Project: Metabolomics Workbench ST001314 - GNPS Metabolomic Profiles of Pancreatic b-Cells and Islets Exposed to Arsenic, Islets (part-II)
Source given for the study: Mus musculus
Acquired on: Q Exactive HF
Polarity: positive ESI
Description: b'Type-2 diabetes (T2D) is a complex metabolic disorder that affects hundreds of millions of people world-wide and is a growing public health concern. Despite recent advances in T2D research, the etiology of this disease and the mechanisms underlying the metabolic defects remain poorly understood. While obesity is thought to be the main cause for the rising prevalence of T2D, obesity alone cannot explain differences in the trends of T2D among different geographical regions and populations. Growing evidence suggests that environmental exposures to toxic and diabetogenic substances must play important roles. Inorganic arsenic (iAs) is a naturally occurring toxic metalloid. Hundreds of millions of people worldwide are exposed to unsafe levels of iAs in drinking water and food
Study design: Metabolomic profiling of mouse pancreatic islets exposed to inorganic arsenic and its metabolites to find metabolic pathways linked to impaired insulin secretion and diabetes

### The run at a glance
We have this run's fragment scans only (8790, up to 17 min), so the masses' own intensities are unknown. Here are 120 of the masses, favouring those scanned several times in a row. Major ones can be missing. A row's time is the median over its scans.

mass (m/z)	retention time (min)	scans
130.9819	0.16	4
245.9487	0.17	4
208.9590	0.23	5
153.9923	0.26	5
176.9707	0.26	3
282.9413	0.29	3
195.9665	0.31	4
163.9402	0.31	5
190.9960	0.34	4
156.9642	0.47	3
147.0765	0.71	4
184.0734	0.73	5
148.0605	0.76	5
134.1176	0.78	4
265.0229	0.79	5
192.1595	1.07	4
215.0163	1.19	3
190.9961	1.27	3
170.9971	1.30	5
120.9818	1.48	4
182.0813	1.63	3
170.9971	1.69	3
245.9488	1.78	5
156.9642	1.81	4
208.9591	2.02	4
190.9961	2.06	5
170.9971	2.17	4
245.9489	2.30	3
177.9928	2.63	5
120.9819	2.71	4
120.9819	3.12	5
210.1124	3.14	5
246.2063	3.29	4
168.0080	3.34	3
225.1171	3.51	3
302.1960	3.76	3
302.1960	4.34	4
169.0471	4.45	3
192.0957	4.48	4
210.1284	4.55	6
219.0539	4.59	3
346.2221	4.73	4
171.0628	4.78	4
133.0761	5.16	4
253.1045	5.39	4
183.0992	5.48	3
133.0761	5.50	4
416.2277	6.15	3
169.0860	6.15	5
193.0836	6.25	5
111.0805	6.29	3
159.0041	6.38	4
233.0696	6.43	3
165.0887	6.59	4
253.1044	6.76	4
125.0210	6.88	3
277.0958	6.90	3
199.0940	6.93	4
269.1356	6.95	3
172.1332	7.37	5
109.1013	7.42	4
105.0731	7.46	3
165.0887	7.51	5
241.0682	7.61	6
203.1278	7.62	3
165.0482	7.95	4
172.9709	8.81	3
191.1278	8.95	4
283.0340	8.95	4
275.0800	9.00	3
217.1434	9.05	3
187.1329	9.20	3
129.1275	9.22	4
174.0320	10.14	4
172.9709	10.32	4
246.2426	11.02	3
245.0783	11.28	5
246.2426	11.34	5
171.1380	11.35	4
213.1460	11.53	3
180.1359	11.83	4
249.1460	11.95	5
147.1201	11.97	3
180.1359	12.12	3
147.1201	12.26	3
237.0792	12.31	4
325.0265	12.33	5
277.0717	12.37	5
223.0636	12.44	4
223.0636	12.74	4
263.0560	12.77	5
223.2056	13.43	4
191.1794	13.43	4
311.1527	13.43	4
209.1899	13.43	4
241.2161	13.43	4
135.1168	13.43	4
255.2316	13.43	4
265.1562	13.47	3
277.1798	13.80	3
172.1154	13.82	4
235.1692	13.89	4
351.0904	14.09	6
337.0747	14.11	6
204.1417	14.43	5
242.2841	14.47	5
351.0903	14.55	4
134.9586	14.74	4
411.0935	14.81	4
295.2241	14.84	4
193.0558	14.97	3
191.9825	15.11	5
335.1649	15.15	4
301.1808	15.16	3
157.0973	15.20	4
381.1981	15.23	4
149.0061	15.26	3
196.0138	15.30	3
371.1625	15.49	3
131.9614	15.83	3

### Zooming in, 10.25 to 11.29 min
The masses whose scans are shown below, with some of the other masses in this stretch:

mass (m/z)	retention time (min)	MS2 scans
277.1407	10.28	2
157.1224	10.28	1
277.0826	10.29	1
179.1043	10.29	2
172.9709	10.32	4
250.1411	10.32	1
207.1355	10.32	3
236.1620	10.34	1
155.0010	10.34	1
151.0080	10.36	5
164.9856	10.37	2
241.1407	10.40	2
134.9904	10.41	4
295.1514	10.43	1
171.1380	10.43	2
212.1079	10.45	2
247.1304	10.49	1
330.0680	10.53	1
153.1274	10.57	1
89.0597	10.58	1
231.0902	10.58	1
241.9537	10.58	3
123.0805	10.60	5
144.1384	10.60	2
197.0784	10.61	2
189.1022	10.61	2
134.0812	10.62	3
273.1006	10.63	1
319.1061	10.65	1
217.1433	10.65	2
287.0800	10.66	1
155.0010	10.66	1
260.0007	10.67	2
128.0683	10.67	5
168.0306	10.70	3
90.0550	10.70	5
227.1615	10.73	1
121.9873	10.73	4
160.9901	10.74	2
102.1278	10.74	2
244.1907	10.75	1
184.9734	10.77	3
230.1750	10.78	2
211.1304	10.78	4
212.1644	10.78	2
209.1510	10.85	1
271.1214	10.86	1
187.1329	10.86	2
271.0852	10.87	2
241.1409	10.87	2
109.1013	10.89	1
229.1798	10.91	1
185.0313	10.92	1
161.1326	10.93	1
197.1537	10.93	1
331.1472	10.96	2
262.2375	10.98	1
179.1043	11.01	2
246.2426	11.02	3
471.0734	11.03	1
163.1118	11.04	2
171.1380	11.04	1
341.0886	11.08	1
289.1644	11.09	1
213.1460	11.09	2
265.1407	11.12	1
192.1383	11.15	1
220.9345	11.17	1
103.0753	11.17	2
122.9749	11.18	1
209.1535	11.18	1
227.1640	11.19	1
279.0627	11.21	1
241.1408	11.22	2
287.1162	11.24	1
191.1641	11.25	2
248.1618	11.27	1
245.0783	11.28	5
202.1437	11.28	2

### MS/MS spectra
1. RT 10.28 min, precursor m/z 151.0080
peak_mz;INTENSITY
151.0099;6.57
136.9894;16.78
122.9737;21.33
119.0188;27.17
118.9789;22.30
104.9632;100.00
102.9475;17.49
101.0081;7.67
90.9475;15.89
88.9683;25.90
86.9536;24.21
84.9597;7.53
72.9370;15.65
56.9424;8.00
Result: Reads as inorganic or metal-containing ion. (p = 0.80)

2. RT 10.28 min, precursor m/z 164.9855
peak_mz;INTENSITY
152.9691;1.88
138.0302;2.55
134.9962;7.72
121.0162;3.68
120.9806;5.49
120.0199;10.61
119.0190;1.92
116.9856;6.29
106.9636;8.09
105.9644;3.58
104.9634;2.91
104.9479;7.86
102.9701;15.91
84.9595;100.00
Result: Reads as inorganic or metal-containing ion. (p = 0.80)

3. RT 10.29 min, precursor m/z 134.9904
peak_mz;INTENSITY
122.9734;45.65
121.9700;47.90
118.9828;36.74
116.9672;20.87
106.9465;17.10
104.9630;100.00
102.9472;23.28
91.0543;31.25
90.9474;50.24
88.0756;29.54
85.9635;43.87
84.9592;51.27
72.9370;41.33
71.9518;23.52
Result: Reads as inorganic or metal-containing ion. (p = 0.80)

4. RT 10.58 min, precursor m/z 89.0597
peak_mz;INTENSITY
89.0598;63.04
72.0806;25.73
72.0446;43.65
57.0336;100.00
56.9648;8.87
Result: Likely formula C4H8O2 ([M+H]+, ion C4H9O2+). (p = 0.96).
Ranked candidates for C4H8O2 [M+H]+:
- Methyl propionate, CCC(=O)OC, p=36%
- none of these, p=64%
Peak assignments:
- 57.0336 = C3H5O+
- 89.0598 = C4H9O2+ precursor

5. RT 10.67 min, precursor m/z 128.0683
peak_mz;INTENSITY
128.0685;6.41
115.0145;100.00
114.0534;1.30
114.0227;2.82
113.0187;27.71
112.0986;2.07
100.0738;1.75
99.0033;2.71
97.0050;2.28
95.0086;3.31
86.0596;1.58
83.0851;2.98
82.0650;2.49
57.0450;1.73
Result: The ion is C4H11NNaO2+. This ion alone may not settle the call. Some main peaks are unassigned, so the spectrum may be mixed.

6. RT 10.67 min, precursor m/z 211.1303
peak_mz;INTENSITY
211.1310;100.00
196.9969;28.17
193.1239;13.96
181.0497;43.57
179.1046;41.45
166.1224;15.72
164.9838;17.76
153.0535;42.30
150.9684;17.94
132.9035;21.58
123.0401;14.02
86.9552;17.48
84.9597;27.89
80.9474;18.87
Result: Best ion formula, uncertain: C10H20NaO3+. A better scan would help confirm this.

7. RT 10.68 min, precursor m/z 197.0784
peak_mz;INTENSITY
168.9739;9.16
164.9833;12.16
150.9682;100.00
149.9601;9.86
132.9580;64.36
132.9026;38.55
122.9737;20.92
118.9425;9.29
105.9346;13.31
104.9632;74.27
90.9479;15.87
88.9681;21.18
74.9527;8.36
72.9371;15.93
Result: Reads as inorganic or metal-containing ion. (p = 0.80)

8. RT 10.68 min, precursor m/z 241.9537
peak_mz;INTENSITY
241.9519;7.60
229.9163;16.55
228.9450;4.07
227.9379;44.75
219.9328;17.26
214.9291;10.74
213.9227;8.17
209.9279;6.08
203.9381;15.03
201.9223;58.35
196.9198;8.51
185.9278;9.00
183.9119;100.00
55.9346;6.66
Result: Reads as inorganic or metal-containing ion. (p = 0.80)

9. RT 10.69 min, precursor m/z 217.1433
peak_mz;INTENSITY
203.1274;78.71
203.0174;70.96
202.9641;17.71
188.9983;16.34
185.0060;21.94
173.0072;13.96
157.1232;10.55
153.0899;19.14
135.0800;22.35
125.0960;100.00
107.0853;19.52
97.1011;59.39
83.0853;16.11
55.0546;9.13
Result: [M+H]+ of C11H20O4; a weak lead is Dimethyl azelate, COC(=O)CCCCCCCC(=O)OC or something close to it. (p = 0.51).
Ranked candidates for C11H20O4 [M+H]+:
- Dimethyl azelate, COC(=O)CCCCCCCC(=O)OC, p=24%
- azelaic acid monoethyl ester, CCOC(=O)CCCCCCCC(=O)O, p=4%
- none of these, p=72%
Peak assignments:
- 55.0546 = C4H7+
- 83.0853 = C6H11+
- 97.1011 = C7H13+
- 107.0853 = C8H11+
- 125.0960 = C8H13O+
- 135.0800 = C9H11O+
- 153.0899 = C9H13O2+
- 203.1274 = C10H19O4+

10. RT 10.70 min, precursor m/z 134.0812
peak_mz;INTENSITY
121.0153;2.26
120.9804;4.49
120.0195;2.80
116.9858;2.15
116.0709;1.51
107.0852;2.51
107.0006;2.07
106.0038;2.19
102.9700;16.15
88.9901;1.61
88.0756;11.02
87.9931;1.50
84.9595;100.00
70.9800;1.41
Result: Best ion formula, uncertain: C5H12NO3+. This ion alone may not settle the call. Some main peaks are unassigned, so the spectrum may be mixed.

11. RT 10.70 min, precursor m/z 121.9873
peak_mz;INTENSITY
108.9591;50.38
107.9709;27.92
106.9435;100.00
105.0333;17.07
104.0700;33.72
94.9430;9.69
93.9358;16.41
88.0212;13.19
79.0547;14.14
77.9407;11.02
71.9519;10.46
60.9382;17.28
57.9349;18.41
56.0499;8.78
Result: Reads as inorganic or metal-containing ion. (p = 0.80)

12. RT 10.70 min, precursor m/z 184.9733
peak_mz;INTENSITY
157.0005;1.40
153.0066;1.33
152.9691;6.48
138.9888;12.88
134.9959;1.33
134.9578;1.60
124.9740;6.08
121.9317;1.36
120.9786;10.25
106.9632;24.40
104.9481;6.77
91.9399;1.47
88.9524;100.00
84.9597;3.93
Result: Reads as inorganic or metal-containing ion. (p = 0.80)

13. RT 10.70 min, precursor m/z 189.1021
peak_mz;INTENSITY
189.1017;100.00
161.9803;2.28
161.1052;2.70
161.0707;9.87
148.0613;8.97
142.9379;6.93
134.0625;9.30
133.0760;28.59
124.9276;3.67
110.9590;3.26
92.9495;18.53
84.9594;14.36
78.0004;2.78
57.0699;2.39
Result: Best ion formula, uncertain: C11H13N2O+. This spectrum alone may not be enough to confirm it.

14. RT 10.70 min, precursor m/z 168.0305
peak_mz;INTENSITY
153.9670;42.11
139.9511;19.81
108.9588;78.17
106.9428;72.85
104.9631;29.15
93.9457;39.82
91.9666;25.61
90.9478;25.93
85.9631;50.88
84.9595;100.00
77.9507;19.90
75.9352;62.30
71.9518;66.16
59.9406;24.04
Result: Reads as inorganic or metal-containing ion. (p = 0.80)

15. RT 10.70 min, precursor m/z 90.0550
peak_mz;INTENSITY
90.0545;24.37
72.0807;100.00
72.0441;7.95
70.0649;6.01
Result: The ion is C3H8NO2+.

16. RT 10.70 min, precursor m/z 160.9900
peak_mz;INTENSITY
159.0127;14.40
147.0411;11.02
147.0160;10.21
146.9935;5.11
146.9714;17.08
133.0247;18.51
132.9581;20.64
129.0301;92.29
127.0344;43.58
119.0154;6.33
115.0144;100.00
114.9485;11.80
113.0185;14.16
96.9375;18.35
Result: Reads as magnesium adduct ion (MgC7H5OS+). (p = 0.63)

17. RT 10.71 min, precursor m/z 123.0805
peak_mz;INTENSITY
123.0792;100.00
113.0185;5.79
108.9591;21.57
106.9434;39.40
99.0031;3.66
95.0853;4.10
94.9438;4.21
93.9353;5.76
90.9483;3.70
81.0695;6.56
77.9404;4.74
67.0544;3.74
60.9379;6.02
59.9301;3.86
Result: Likely formula C8H10O ([M+H]+, ion C8H11O+).

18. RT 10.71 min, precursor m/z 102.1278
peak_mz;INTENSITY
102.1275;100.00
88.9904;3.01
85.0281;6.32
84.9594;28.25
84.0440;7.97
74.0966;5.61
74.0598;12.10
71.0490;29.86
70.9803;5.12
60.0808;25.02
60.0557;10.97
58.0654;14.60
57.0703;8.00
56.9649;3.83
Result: The ion is C6H16N+.

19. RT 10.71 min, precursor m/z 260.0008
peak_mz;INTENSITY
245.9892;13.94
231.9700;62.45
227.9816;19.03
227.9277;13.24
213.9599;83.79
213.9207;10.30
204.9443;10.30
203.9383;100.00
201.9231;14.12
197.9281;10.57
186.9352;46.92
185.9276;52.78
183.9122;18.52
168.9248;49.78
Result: Reads as inorganic or metal-containing ion. (p = 0.80)

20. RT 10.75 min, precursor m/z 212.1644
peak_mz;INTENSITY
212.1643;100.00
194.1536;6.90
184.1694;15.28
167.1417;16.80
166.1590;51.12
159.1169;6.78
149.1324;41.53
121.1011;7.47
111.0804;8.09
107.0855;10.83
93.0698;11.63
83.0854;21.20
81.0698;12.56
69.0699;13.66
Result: The ion is C12H22NO2+. (p = 1.00).
Peak assignments:
- 69.0699 = C5H9+
- 81.0698 = C6H9+
- 83.0854 = C6H11+
- 93.0698 = C7H9+
- 107.0855 = C8H11+
- 111.0804 = C7H11O+
- 121.1011 = C9H13+
- 149.1324 = C11H17+
- 159.1169 = C12H15+
- 166.1590 = C11H20N+
- 184.1694 = C11H22NO+
- 194.1536 = C12H20NO+
- 212.1643 = C12H22NO2+ precursor

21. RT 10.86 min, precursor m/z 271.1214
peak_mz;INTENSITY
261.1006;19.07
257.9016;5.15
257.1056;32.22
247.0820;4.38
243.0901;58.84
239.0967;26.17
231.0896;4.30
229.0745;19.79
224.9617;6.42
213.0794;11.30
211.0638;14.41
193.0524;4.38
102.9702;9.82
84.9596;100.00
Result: Reads as calcium adduct ion (CaC12H23O4+). (p = 0.57)

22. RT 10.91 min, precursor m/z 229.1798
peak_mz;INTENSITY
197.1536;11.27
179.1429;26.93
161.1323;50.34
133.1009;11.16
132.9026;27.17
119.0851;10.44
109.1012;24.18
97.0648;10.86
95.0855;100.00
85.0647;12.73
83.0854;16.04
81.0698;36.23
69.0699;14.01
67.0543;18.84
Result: Likely formula C13H24O3 ([M+H]+, ion C13H25O3+). (p = 0.93).
Peak assignments:
- 67.0543 = C5H7+
- 69.0699 = C5H9+
- 81.0698 = C6H9+
- 83.0854 = C6H11+
- 85.0647 = C5H9O+
- 95.0855 = C7H11+
- 97.0648 = C6H9O+
- 109.1012 = C8H13+
- 119.0851 = C9H11+
- 133.1009 = C10H13+
- 161.1323 = C12H17+
- 179.1429 = C12H19O+
- 197.1536 = C12H21O2+

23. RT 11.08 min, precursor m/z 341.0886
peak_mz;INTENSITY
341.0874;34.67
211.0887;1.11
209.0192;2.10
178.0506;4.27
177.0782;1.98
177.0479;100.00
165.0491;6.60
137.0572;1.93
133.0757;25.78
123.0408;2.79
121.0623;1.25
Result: Likely formula C17H16N4S2 ([M+H]+, ion C17H17N4S2+). (p = 0.87).
Ranked candidates for C17H16N4S2 [M+H]+:
- Cc1ccc2nc(SCSc3nc4ccc(C)cc4[nH]3)[nH]c2c1 (in silico), p=14%
- Cn1c(SCSc2nc3ccccc3n2C)nc2ccccc21, p=8%
- none of these, p=78%
Peak assignments:
- 133.0757 = C8H9N2+
- 177.0479 = C9H9N2S+
- 341.0874 = C17H17N4S2+ precursor

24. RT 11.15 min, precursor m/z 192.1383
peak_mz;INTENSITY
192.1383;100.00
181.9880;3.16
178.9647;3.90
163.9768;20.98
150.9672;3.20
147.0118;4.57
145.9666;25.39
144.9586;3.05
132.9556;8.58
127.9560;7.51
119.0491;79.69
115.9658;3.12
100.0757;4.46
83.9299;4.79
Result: The ion is C12H18NO+. (p = 0.99). Likely class: Benzene and substituted derivatives.
Peak assignments:
- 100.0757 = C5H10NO+
- 119.0491 = C8H7O+
- 192.1383 = C12H18NO+ precursor

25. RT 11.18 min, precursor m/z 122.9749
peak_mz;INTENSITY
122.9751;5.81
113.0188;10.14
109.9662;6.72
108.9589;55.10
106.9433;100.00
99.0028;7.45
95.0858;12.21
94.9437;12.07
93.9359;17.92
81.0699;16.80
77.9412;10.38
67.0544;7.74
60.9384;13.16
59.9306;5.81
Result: Reads as inorganic or metal-containing ion. (p = 0.80)

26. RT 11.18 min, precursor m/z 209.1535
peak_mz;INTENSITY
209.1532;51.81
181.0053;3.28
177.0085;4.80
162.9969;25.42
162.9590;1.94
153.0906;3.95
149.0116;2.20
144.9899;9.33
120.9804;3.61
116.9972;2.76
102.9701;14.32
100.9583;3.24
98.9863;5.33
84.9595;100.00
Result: Best ion formula, uncertain: C13H21O2+. This ion alone may not settle the call. Some main peaks are unassigned, so the spectrum may be mixed.

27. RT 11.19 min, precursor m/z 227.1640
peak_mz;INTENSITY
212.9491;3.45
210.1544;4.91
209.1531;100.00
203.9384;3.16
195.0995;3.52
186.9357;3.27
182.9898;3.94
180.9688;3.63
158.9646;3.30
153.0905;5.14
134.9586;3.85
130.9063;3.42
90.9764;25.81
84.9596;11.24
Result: Likely formula C13H22O3 ([M+H]+, ion C13H23O3+). (p = 0.85).
Peak assignments:
- 153.0905 = C9H13O2+
- 209.1531 = C13H21O2+

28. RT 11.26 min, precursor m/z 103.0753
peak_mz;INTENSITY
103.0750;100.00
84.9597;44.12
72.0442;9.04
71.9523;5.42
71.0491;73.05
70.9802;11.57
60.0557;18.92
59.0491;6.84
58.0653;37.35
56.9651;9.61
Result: Likely formula C5H10O2 ([M+H]+, ion C5H11O2+).

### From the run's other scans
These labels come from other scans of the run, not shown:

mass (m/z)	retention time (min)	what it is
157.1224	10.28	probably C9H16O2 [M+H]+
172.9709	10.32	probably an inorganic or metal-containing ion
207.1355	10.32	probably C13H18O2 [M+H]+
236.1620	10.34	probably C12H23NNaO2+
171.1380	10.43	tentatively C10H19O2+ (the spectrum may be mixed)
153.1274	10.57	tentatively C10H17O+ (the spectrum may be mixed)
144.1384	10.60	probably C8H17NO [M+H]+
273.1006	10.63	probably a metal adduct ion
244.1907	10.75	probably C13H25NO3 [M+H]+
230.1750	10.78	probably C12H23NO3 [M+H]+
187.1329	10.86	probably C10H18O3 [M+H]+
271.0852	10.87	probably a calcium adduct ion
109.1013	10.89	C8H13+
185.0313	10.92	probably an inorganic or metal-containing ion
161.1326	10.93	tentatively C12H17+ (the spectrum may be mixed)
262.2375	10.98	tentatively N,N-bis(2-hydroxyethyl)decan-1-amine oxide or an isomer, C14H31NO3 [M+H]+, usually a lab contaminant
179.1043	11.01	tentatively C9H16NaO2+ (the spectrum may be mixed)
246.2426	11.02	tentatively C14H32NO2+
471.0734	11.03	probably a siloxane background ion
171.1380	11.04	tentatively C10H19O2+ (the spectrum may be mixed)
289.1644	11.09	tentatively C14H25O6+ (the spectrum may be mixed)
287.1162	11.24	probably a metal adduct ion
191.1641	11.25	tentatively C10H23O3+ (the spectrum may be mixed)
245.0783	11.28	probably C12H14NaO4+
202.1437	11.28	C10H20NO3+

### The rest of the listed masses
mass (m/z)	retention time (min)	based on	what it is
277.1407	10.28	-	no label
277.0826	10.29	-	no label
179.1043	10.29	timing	probably [M+Na]+ of the molecule that gives 157.1224 (C9H16O2)
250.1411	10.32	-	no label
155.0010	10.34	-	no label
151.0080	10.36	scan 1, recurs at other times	probably an inorganic or metal-containing ion (perhaps background, or a peak's tail)
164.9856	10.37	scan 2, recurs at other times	probably an inorganic or metal-containing ion (perhaps background, or a peak's tail)
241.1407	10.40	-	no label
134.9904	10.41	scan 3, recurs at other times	probably an inorganic or metal-containing ion (perhaps background, or a peak's tail)
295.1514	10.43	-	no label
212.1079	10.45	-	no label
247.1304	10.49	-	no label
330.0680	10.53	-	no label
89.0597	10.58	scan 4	probably C4H8O2 [M+H]+
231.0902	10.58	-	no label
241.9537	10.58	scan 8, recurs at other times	probably an inorganic or metal-containing ion (perhaps background, or a peak's tail)
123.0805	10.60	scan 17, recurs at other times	probably C8H10O [M+H]+ (perhaps background, or a peak's tail)
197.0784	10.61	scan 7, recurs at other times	probably an inorganic or metal-containing ion (perhaps background, or a peak's tail)
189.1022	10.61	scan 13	tentatively C11H13N2O+
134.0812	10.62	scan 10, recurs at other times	tentatively C5H12NO3+ (the spectrum may be mixed) (perhaps background, or a peak's tail)
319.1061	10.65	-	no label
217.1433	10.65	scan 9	tentatively Dimethyl azelate or an isomer, C11H20O4 [M+H]+
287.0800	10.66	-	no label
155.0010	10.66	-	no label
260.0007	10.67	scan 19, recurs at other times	probably an inorganic or metal-containing ion (perhaps background, or a peak's tail)
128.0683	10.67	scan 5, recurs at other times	probably C4H11NNaO2+ (the spectrum may be mixed) (perhaps background, or a peak's tail)
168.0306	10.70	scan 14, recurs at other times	probably an inorganic or metal-containing ion (perhaps background, or a peak's tail)
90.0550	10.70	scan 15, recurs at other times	probably C3H8NO2+ (perhaps background, or a peak's tail)
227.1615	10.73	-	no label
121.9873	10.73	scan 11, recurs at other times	probably an inorganic or metal-containing ion (perhaps background, or a peak's tail)
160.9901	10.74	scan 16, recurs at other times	probably a magnesium adduct ion (perhaps background, or a peak's tail)
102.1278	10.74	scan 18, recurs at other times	probably C6H16N+ (perhaps background, or a peak's tail)
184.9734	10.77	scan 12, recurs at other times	probably an inorganic or metal-containing ion (perhaps background, or a peak's tail)
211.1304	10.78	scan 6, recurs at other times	tentatively C10H20NaO3+ (perhaps background, or a peak's tail)
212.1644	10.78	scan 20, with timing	probably [M+H-H2O]+ of the molecule that gives 230.1750 (C12H23NO3)
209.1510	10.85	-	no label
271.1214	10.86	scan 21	probably a calcium adduct ion
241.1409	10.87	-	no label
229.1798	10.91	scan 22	probably C13H24O3 [M+H]+
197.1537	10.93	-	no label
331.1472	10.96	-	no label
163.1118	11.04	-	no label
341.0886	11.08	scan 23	probably C17H16N4S2 [M+H]+
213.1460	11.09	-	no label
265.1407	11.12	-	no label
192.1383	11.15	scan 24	C12H18NO+
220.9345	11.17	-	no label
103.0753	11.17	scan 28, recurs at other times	probably C5H10O2 [M+H]+ (perhaps background, or a peak's tail)
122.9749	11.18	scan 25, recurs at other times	probably an inorganic or metal-containing ion (perhaps background, or a peak's tail)
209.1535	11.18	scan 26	tentatively C13H21O2+ (the spectrum may be mixed)
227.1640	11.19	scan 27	probably C13H22O3 [M+H]+
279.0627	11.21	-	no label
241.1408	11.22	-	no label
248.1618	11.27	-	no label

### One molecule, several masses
- At 10.28 min, 2 masses probably come from one molecule, C9H16O2: 157.1224 [M+H]+ and 179.1043 [M+Na]+.
- At 10.78 min, 2 masses probably come from one molecule, C12H23NO3: 230.1750 [M+H]+ and 212.1644 [M+H-H2O]+.